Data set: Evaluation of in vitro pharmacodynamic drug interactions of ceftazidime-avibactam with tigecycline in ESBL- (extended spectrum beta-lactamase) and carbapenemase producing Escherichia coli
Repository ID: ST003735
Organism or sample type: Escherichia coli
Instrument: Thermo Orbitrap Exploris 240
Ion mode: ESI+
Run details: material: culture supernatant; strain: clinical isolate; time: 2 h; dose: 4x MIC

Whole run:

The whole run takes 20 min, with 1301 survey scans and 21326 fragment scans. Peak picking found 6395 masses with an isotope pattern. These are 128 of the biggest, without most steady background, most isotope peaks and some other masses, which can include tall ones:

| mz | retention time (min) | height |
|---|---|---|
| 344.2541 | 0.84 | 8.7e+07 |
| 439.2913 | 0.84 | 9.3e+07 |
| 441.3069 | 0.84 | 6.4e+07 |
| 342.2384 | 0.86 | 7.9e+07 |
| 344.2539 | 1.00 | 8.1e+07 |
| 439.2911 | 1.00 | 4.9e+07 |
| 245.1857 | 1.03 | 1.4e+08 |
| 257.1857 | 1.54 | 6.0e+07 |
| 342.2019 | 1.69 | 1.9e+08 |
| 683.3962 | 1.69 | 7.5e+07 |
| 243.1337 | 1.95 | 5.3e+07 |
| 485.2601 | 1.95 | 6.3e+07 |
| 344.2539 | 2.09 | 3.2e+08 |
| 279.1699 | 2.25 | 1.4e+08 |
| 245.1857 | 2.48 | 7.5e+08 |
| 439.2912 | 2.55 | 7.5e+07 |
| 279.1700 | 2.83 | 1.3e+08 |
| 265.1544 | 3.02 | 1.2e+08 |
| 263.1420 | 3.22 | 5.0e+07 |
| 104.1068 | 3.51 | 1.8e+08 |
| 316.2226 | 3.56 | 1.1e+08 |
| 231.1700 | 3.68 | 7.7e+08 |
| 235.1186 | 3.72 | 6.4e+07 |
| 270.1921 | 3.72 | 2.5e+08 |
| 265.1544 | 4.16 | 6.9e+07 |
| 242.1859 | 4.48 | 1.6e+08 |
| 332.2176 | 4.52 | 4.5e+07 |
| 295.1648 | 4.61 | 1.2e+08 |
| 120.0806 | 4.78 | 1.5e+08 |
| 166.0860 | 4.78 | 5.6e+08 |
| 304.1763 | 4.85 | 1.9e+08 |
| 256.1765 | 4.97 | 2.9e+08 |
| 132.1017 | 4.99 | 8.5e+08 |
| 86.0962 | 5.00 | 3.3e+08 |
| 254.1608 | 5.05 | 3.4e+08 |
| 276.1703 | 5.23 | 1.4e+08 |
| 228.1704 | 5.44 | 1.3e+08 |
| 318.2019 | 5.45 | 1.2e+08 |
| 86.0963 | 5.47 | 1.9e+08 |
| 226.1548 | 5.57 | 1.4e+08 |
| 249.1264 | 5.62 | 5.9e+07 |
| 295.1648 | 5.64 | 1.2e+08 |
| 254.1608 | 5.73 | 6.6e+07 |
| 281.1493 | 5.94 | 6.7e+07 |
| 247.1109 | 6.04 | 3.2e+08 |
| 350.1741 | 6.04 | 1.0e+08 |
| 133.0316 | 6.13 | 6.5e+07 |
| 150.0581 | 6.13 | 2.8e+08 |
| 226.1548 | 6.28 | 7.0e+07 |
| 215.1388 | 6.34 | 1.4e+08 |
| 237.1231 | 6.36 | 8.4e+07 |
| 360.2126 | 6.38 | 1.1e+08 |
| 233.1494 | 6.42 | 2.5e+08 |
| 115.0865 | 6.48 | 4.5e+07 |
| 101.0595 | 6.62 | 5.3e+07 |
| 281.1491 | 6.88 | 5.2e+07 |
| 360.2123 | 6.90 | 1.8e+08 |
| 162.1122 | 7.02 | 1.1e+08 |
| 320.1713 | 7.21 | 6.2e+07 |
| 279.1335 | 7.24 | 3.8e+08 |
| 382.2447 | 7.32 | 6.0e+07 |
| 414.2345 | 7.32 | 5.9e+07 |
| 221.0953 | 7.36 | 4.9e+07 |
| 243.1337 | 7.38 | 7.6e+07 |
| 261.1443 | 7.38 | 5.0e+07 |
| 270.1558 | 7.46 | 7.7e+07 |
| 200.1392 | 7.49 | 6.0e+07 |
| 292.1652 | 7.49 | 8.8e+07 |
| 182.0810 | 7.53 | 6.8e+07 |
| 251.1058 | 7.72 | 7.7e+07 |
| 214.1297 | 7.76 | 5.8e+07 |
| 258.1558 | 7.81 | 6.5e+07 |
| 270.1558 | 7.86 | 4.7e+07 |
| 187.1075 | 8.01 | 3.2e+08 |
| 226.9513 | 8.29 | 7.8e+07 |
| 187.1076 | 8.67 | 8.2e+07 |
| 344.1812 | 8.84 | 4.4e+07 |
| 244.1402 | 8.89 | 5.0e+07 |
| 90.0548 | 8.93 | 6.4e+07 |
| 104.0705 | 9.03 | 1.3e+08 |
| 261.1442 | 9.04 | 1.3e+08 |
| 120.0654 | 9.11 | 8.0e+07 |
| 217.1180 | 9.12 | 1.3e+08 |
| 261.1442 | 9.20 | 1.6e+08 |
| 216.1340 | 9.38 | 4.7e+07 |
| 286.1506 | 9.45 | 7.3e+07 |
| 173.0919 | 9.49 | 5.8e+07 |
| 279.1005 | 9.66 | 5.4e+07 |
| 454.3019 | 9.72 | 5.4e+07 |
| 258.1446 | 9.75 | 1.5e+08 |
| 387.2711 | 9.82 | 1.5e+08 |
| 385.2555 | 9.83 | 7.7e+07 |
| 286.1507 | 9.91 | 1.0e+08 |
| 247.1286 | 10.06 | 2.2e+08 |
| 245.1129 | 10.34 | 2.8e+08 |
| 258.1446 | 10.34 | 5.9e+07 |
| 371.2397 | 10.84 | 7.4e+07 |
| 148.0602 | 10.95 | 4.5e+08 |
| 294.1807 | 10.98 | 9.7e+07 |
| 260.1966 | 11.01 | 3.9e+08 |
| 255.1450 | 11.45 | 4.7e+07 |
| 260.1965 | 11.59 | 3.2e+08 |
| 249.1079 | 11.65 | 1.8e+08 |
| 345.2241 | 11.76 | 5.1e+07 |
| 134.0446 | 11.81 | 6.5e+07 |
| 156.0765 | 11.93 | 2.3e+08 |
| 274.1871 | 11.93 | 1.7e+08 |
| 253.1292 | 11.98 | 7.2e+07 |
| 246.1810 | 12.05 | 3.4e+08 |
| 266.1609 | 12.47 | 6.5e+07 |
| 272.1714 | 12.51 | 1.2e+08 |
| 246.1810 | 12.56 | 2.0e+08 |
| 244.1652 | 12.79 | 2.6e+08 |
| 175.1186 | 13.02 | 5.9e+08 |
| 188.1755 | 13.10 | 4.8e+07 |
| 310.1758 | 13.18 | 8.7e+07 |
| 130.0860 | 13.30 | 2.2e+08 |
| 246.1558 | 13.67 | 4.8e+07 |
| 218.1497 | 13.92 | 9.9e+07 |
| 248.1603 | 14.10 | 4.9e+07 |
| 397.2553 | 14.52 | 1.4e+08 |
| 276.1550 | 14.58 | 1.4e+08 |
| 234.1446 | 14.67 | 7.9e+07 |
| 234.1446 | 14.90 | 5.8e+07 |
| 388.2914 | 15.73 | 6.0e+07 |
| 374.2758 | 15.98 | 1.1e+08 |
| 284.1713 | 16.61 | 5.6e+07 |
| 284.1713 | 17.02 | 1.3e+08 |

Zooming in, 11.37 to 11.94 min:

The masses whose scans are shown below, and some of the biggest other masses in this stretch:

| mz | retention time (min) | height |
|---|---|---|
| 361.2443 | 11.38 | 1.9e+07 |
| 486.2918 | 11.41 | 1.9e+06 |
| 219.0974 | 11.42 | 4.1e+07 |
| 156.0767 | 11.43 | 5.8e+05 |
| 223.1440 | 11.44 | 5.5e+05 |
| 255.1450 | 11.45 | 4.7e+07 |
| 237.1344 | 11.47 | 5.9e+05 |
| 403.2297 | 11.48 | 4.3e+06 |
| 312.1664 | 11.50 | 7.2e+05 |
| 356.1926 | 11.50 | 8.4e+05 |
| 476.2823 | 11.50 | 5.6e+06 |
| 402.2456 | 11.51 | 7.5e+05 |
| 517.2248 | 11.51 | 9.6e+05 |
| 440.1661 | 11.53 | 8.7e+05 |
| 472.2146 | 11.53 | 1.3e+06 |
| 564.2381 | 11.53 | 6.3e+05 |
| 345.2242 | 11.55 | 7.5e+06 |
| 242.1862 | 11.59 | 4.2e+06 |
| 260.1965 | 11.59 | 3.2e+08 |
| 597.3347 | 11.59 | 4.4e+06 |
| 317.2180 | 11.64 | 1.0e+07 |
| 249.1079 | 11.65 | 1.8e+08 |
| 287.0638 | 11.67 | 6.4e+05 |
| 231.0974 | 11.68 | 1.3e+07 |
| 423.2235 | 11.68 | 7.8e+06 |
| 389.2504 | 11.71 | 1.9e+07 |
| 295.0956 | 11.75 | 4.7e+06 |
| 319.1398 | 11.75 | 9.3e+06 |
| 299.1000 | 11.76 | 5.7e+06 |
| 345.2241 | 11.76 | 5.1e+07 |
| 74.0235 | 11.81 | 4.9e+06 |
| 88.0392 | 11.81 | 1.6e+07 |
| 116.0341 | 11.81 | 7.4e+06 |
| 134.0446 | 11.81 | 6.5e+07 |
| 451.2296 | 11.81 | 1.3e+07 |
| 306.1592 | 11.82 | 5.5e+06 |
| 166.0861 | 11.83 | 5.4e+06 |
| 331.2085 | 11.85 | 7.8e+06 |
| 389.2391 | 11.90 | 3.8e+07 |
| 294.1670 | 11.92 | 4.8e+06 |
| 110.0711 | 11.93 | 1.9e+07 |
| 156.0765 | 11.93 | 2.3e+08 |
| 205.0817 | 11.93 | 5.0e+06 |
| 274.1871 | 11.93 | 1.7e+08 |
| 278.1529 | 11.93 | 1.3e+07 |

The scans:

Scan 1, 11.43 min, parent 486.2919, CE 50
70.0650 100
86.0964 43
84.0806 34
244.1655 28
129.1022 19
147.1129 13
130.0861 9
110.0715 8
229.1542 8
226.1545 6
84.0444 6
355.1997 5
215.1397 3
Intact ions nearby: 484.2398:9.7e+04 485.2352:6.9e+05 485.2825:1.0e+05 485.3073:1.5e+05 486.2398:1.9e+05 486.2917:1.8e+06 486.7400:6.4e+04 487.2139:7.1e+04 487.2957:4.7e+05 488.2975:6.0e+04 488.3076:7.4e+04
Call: Ion C22H40N5O7+, likely [M+H]+ of C22H39N5O7; structure open. Estimated probability 1.00. Likely class: Polypeptides.
Peak assignments:
- 244.1655 = C11H22N3O3+
- 229.1542 = C11H21N2O3+
- 226.1545 = C11H20N3O2+
- 147.1129 = C6H15N2O2+
- 130.0861 = C6H12NO2+
- 129.1022 = C6H13N2O+
- 110.0715 = C5H8N3+
- 86.0964 = C5H12N+
- 84.0806 = C5H10N+
- 84.0444 = C4H6NO+
- 70.0650 = C4H8N+

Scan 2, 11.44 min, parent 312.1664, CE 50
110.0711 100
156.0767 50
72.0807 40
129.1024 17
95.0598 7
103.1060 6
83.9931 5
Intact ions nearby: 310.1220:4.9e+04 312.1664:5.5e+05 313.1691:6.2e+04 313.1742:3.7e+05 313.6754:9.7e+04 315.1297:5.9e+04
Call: Ion C13H22N5O4+, likely [M+H]+ of C13H21N5O4; structure open. Estimated probability 1.00. Likely class: Polypeptides.
Peak assignments:
- 156.0767 = C6H10N3O2+ loss of C7H12N2O2
- 129.1024 = C6H13N2O+ loss of C7H9N3O3
- 110.0711 = C5H8N3+
- 95.0598 = C5H7N2+
- 72.0807 = C4H10N+
Ranked candidates for C13H21N5O4 [M+H]+:
- CC(C)C(NC(=O)CN)C(=O)NC(Cc1cnc[nH]1)C(=O)O 0.46
- something else 0.54

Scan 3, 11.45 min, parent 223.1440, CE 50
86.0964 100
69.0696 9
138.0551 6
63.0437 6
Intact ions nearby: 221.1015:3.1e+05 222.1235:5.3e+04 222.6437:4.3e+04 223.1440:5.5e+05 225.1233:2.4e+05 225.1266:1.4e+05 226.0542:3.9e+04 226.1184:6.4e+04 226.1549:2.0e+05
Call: The ion is C12H19N2O2+. Estimated probability 0.98.
Peak assignments:
- 138.0551 = C7H8NO2+ loss of C5H11N
- 86.0964 = C5H12N+ loss of C7H7NO2
- 69.0696 = C5H9+ loss of C7H10N2O2
- 63.0437 = C2H7O2+ loss of C10H12N2

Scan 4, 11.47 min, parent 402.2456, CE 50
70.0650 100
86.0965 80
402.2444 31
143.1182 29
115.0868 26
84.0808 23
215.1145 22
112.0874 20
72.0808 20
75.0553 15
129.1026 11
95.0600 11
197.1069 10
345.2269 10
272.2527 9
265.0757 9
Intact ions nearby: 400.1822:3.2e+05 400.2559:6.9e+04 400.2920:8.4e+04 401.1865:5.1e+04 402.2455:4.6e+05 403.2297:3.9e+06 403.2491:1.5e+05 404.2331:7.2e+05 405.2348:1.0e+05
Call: Ion C16H32N7O5+, likely [M+H]+ of C16H31N7O5; structure open. Estimated probability 0.96. Likely class: Polypeptides.
Peak assignments:
- 402.2444 = C16H32N7O5+ precursor
- 215.1145 = C8H15N4O3+ loss of C8H17N3O2
- 197.1069 = C13H13N2+
- 143.1182 = C7H15N2O+
- 129.1026 = C6H13N2O+
- 115.0868 = C5H11N2O+
- 112.0874 = C5H10N3+
- 95.0600 = C5H7N2+
- 86.0965 = C5H12N+
- 84.0808 = C5H10N+
- 75.0553 = C2H7N2O+
- 72.0808 = C4H10N+
- 70.0650 = C4H8N+

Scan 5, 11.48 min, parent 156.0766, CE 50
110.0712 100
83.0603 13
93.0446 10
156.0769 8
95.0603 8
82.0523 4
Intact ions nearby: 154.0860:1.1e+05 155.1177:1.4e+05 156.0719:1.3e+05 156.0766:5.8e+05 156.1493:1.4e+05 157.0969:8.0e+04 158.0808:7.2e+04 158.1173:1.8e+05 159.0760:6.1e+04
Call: histidine, C6H9N3O2, [M+H]+, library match (level 2). SMILES NC(Cc1cnc[nH]1)C(=O)O. Belongs to Carboxylic acids and derivatives.
Peak assignments:
- 156.0769 = C6H10N3O2+ precursor
- 110.0712 = C5H8N3+ histidine immonium
- 95.0603 = C5H7N2+ loss of CH3NO2
- 93.0446 = C5H5N2+ loss of CH5NO2
- 83.0603 = C4H7N2+ (*Cc1cnc[nH]1)

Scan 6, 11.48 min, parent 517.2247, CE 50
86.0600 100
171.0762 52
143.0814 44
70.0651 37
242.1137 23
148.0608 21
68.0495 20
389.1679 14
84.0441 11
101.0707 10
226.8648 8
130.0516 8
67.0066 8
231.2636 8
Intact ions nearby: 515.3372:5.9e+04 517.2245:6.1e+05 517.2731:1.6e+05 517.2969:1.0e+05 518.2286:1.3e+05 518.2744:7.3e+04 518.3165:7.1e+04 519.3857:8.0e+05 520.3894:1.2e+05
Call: Ion C20H33N6O10+, likely [M+H]+ of C20H32N6O10; structure open. Estimated probability 0.96. Likely class: Carboxylic acids and derivatives.
Peak assignments:
- 389.1679 = C17H27NO9+•
- 242.1137 = C10H16N3O4+
- 171.0762 = C7H11N2O3+
- 143.0814 = C6H11N2O2+
- 101.0707 = C4H9N2O+
- 86.0600 = C4H8NO+
- 84.0441 = C4H6NO+
- 70.0651 = C4H8N+
- 68.0495 = C4H6N+

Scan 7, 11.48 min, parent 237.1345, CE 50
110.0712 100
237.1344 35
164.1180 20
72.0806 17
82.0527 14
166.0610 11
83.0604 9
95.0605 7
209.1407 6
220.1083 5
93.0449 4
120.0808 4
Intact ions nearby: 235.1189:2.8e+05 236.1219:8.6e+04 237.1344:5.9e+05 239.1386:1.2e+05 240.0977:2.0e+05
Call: The ion is C11H17N4O2+. Estimated probability 1.00. Likely class: Carboxylic acids and derivatives.
Peak assignments:
- 237.1344 = C11H17N4O2+ precursor
- 220.1083 = C11H14N3O2+ loss of NH3
- 166.0610 = C7H8N3O2+ loss of C4H9N
- 164.1180 = C9H14N3+ loss of C2H3NO2
- 110.0712 = C5H8N3+ loss of C6H9NO2
- 95.0605 = C5H7N2+ loss of C6H10N2O2
- 93.0449 = C5H5N2+ loss of C6H12N2O2
- 83.0604 = C4H7N2+ loss of C7H10N2O2
- 72.0806 = C4H10N+ loss of C7H7N3O2

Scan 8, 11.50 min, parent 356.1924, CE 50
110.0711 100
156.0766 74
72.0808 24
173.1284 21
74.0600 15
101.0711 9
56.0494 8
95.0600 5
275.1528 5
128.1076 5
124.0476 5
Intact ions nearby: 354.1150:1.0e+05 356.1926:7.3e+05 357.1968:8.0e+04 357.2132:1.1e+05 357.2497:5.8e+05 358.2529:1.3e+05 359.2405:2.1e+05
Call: Ion C15H26N5O5+, likely [M+H]+ of C15H25N5O5; structure open. Estimated probability 1.00. Likely class: Polypeptides.
Peak assignments:
- 173.1284 = C8H17N2O2+ loss of C7H9N3O3
- 156.0766 = C6H10N3O2+
- 128.1076 = C7H14NO+
- 110.0711 = C5H8N3+
- 101.0711 = C4H9N2O+
- 95.0600 = C5H7N2+
- 74.0600 = C3H8NO+
- 72.0808 = C4H10N+
- 56.0494 = C3H6N+
Ranked candidates for C15H25N5O5 [M+H]+:
- CC(C)C(NC(=O)C(N)C(C)O)C(=O)NC(Cc1cnc[nH]1)C(=O)O 0.47
- something else 0.53

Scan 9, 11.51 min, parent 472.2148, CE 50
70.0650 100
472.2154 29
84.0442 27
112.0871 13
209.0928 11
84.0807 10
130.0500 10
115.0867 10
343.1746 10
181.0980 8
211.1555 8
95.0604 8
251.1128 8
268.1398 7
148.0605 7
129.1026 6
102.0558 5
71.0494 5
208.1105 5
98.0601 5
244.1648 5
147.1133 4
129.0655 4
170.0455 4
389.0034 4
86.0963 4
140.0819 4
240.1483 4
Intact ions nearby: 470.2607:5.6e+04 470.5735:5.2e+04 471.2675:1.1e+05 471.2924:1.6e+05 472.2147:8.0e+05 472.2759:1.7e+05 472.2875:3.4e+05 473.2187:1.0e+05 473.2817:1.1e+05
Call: Ion C18H30N7O8+, likely [M+H]+ of C18H29N7O8; structure open. Estimated probability 0.99. Likely class: Polypeptides.
Peak assignments:
- 472.2154 = C18H30N7O8+ precursor
- 244.1648 = C11H22N3O3+
- 211.1555 = C10H19N4O+
- 209.0928 = C10H13N2O3+
- 181.0980 = C9H13N2O2+
- 148.0605 = C5H10NO4+
- 147.1133 = C6H15N2O2+
- 130.0500 = C5H8NO3+
- 129.1026 = C6H13N2O+
- 129.0655 = C5H9N2O2+
- 115.0867 = C5H11N2O+
- 112.0871 = C5H10N3+
- 102.0558 = C4H8NO2+
- 98.0601 = C5H8NO+
- 95.0604 = C5H7N2+
- 84.0807 = C5H10N+
- 84.0442 = C4H6NO+
- 71.0494 = C4H7O+
- 70.0650 = C4H8N+
Ranked candidates for C18H29N7O8 [M+H]+:
- N=C(N)NCCCC(NC(=O)C1CCC(=O)N1)C(=O)NCC(=O)NC(CCC(=O)O)C(=O)O (in silico) 0.15
- something else 0.85

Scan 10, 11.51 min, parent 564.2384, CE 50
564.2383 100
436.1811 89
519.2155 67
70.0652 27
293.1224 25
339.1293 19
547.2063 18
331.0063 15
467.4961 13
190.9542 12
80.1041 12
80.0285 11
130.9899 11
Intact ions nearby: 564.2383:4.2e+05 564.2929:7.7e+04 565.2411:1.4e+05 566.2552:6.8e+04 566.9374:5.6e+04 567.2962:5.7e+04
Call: Ion C22H35N7NaO9+, likely [M+Na]+ of C22H35N7O9; structure open. Estimated probability 0.91.
Peak assignments:
- 564.2383 = C22H35N7NaO9+ precursor
- 519.2155 = C21H32N6NaO8+ loss of CH3NO
- 339.1293 = C14H19N4O6+
- 331.0063 = C13H8NaO9+
- 70.0652 = C4H8N+

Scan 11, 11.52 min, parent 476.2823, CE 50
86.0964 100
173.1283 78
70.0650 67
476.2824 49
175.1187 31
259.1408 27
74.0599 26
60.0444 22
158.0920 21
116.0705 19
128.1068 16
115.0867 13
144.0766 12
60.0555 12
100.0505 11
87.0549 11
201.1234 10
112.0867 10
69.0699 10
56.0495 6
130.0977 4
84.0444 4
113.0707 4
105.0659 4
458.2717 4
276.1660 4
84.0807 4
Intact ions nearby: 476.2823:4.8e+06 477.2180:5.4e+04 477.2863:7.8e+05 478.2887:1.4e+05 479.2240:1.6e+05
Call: Ion C19H38N7O7+, likely [M+H]+ of C19H37N7O7; structure open. Estimated probability 0.98. Likely class: Polypeptides.
Peak assignments:
- 476.2824 = C19H38N7O7+ precursor
- 201.1234 = C9H17N2O3+
- 175.1187 = C6H15N4O2+
- 173.1283 = C8H17N2O2+
- 158.0920 = C6H12N3O2+
- 144.0766 = C5H10N3O2+
- 130.0977 = C5H12N3O+
- 128.1068 = C7H14NO+
- 116.0705 = C5H10NO2+
- 115.0867 = C5H11N2O+
- 112.0867 = C5H10N3+
- 100.0505 = C3H6N3O+
- 87.0549 = C3H7N2O+
- 86.0964 = C5H12N+
- 84.0444 = C4H6NO+
- 74.0599 = C3H8NO+
- 70.0650 = C4H8N+
- 69.0699 = C5H9+
- 60.0444 = C2H6NO+
- 56.0495 = C3H6N+
Ranked candidates for C19H37N7O7 [M+H]+:
- CCC(C)C(NC(=O)C(N)CO)C(=O)NC(C(=O)NC(CCCNC(=N)N)C(=O)O)C(C)O (in silico) 0.19
- something else 0.81

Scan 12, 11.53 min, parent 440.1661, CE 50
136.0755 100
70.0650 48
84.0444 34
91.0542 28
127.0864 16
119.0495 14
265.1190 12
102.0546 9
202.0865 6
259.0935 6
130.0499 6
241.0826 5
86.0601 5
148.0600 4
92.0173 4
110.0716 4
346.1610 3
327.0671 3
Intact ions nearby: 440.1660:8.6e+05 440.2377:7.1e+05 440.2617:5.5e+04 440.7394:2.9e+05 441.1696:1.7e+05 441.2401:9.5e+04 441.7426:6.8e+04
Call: Ion C19H26N3O9+, likely [M+H]+ of C19H25N3O9; structure open. Estimated probability 1.00. Likely class: Polypeptides.
Peak assignments:
- 265.1190 = C13H17N2O4+ loss of C6H9NO5
- 241.0826 = C10H13N2O5+ loss of C9H13NO4
- 202.0865 = C12H12NO2+
- 148.0600 = C5H10NO4+
- 136.0755 = C8H10NO+
- 130.0499 = C5H8NO3+
- 127.0864 = C6H11N2O+
- 119.0495 = C8H7O+
- 102.0546 = C4H8NO2+
- 91.0542 = C7H7+
- 86.0601 = C4H8NO+
- 84.0444 = C4H6NO+
- 70.0650 = C4H8N+
Ranked candidates for C19H25N3O9 [M+H]+:
- Tyr-Glu-Glu, NC(Cc1ccc(O)cc1)C(=O)NC(CCC(=O)O)C(=O)NC(CCC(=O)O)C(=O)O 0.49
- Glu-Tyr-Glu, NC(CCC(=O)O)C(=O)NC(Cc1ccc(O)cc1)C(=O)NC(CCC(=O)O)C(=O)O 0.18
- something else 0.33

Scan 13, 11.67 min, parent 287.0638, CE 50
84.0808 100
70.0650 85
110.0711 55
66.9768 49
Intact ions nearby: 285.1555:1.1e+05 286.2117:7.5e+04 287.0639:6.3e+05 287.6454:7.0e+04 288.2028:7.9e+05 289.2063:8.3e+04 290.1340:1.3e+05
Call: Ion C9H16KN2O6+, likely [M+K]+ of C9H16N2O6; structure open. Estimated probability 0.92. Likely class: Carboxylic acids and derivatives. This ion alone may not settle the call.
Peak assignments:
- 84.0808 = C5H10N+
- 70.0650 = C4H8N+

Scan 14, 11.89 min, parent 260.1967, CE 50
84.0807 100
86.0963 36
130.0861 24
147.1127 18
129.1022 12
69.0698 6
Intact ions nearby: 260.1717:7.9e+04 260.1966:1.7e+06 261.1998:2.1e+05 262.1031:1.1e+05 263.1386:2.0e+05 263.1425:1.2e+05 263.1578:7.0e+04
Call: Putatively H-Lys-Leu-OH (C12H25N3O3, [M+H]+): CC(C)CC(NC(=O)C(N)CCCCN)C(=O)O Ambiguous: isoleucyl-lysine (CCC(C)C(N)C(=O)NC(CCCCN)C(=O)O) fits too. Belongs to Organic acids and derivatives > Carboxylic acids and derivatives.
Peak assignments:
- 147.1127 = C6H15N2O2+ loss of C6H11NO
- 130.0861 = C6H12NO2+ loss of C6H14N2O
- 129.1022 = C6H13N2O+ loss of C6H13NO2
- 86.0963 = C5H12N+ loss of C7H14N2O3
- 84.0807 = C5H10N+ loss of C7H16N2O3

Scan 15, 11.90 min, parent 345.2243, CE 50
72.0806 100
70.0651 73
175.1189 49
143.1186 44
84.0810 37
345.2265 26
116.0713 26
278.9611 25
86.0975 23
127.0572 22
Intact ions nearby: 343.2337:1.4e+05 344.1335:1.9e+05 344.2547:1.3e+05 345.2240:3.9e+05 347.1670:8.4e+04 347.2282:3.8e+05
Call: Ion C14H29N6O4+, likely [M+H]+ of C14H28N6O4; structure open. Estimated probability 0.91.
Peak assignments:
- 345.2265 = C14H29N6O4+ precursor
- 175.1189 = C6H15N4O2+ loss of C8H14N2O2
- 143.1186 = C7H15N2O+
- 116.0713 = C5H10NO2+
- 84.0810 = C5H10N+
- 72.0806 = C4H10N+
- 70.0651 = C4H8N+

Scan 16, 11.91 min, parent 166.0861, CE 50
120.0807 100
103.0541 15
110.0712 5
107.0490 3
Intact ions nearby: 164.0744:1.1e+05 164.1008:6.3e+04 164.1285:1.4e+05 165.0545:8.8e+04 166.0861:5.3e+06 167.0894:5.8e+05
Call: C9H11NO2, seen as [M+H]+. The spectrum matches Phenylalanine, NC(Cc1ccccc1)C(=O)O (MSI level 2). No standard was run, so an isomer is possible. Compound class: Organic acids and derivatives / Carboxylic acids and derivatives.
Peak assignments:
- 120.0807 = C8H10N+ loss of CH2O2
- 107.0490 = C7H7O+ loss of C2H5NO
- 103.0541 = C8H7+ loss of CH5NO2

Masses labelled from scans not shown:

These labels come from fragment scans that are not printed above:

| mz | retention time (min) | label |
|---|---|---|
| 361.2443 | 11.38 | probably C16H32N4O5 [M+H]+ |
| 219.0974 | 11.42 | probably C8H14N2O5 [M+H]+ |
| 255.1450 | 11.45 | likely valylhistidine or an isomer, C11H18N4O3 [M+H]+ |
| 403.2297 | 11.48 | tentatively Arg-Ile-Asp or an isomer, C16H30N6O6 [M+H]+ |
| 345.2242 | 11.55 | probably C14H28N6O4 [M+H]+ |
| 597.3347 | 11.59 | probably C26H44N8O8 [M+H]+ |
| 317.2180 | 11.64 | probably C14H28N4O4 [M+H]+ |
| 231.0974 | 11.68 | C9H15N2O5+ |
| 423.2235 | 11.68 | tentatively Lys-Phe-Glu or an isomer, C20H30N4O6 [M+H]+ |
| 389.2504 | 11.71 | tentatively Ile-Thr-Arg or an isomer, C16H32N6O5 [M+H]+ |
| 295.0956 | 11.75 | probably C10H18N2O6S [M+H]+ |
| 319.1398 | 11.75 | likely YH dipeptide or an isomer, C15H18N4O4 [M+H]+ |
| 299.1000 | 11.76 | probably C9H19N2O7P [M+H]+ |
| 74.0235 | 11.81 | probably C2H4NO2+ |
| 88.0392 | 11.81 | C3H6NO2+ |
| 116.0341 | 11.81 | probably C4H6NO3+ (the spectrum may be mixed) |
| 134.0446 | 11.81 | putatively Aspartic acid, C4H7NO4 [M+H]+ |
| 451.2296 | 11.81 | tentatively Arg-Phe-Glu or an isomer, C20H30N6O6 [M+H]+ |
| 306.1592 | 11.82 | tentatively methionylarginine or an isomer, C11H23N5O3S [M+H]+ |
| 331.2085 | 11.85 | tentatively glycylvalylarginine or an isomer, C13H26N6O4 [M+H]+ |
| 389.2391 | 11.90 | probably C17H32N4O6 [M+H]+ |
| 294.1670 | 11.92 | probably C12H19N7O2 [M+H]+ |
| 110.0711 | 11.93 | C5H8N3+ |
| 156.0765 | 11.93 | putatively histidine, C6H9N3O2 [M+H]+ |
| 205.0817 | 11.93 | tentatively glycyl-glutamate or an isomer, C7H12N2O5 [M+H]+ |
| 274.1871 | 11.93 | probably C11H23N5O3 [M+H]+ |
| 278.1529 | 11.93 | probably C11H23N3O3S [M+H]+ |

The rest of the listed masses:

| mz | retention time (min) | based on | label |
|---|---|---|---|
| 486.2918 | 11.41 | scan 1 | probably C22H39N5O7 [M+H]+ |
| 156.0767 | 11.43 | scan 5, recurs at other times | putatively histidine, C6H9N3O2 [M+H]+ (perhaps background, or a peak's tail) |
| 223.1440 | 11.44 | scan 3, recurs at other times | C12H19N2O2+ (perhaps background, or a peak's tail) |
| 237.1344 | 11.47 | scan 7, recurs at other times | C11H17N4O2+ (perhaps background, or a peak's tail) |
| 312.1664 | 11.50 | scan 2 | probably C13H21N5O4 [M+H]+ |
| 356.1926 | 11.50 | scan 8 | probably C15H25N5O5 [M+H]+ |
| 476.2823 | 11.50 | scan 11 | probably C19H37N7O7 [M+H]+ |
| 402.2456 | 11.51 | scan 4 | probably C16H31N7O5 [M+H]+ |
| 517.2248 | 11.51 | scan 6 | probably C20H32N6O10 [M+H]+ |
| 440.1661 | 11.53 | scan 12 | probably C19H25N3O9 [M+H]+ |
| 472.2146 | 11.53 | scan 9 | probably C18H29N7O8 [M+H]+ |
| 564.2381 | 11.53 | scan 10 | probably C22H35N7O9 [M+Na]+ |
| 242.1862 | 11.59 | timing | probably [M+H-H2O]+ of the molecule that gives 260.1965 (putatively H-Lys-Leu-OH or an isomer) |
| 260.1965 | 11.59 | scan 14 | putatively H-Lys-Leu-OH or an isomer, C12H25N3O3 [M+H]+ |
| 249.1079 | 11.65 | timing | probably [M+H]+ of the molecule that gives 287.0638 (C9H16N2O6) |
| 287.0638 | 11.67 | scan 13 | probably C9H16N2O6 [M+K]+ |
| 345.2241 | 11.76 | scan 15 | probably C14H28N6O4 [M+H]+ |
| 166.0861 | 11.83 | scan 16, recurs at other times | putatively Phenylalanine, C9H11NO2 [M+H]+ (perhaps background, or a peak's tail) |

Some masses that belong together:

- At 11.59 min, 2 masses probably come from one molecule, putatively H-Lys-Leu-OH or an isomer (C12H25N3O3): 260.1965 [M+H]+ and 242.1862 [M+H-H2O]+.
- At 11.67 min, 2 masses probably come from one molecule, C9H16N2O6: 287.0638 [M+K]+ and 249.1079 [M+H]+.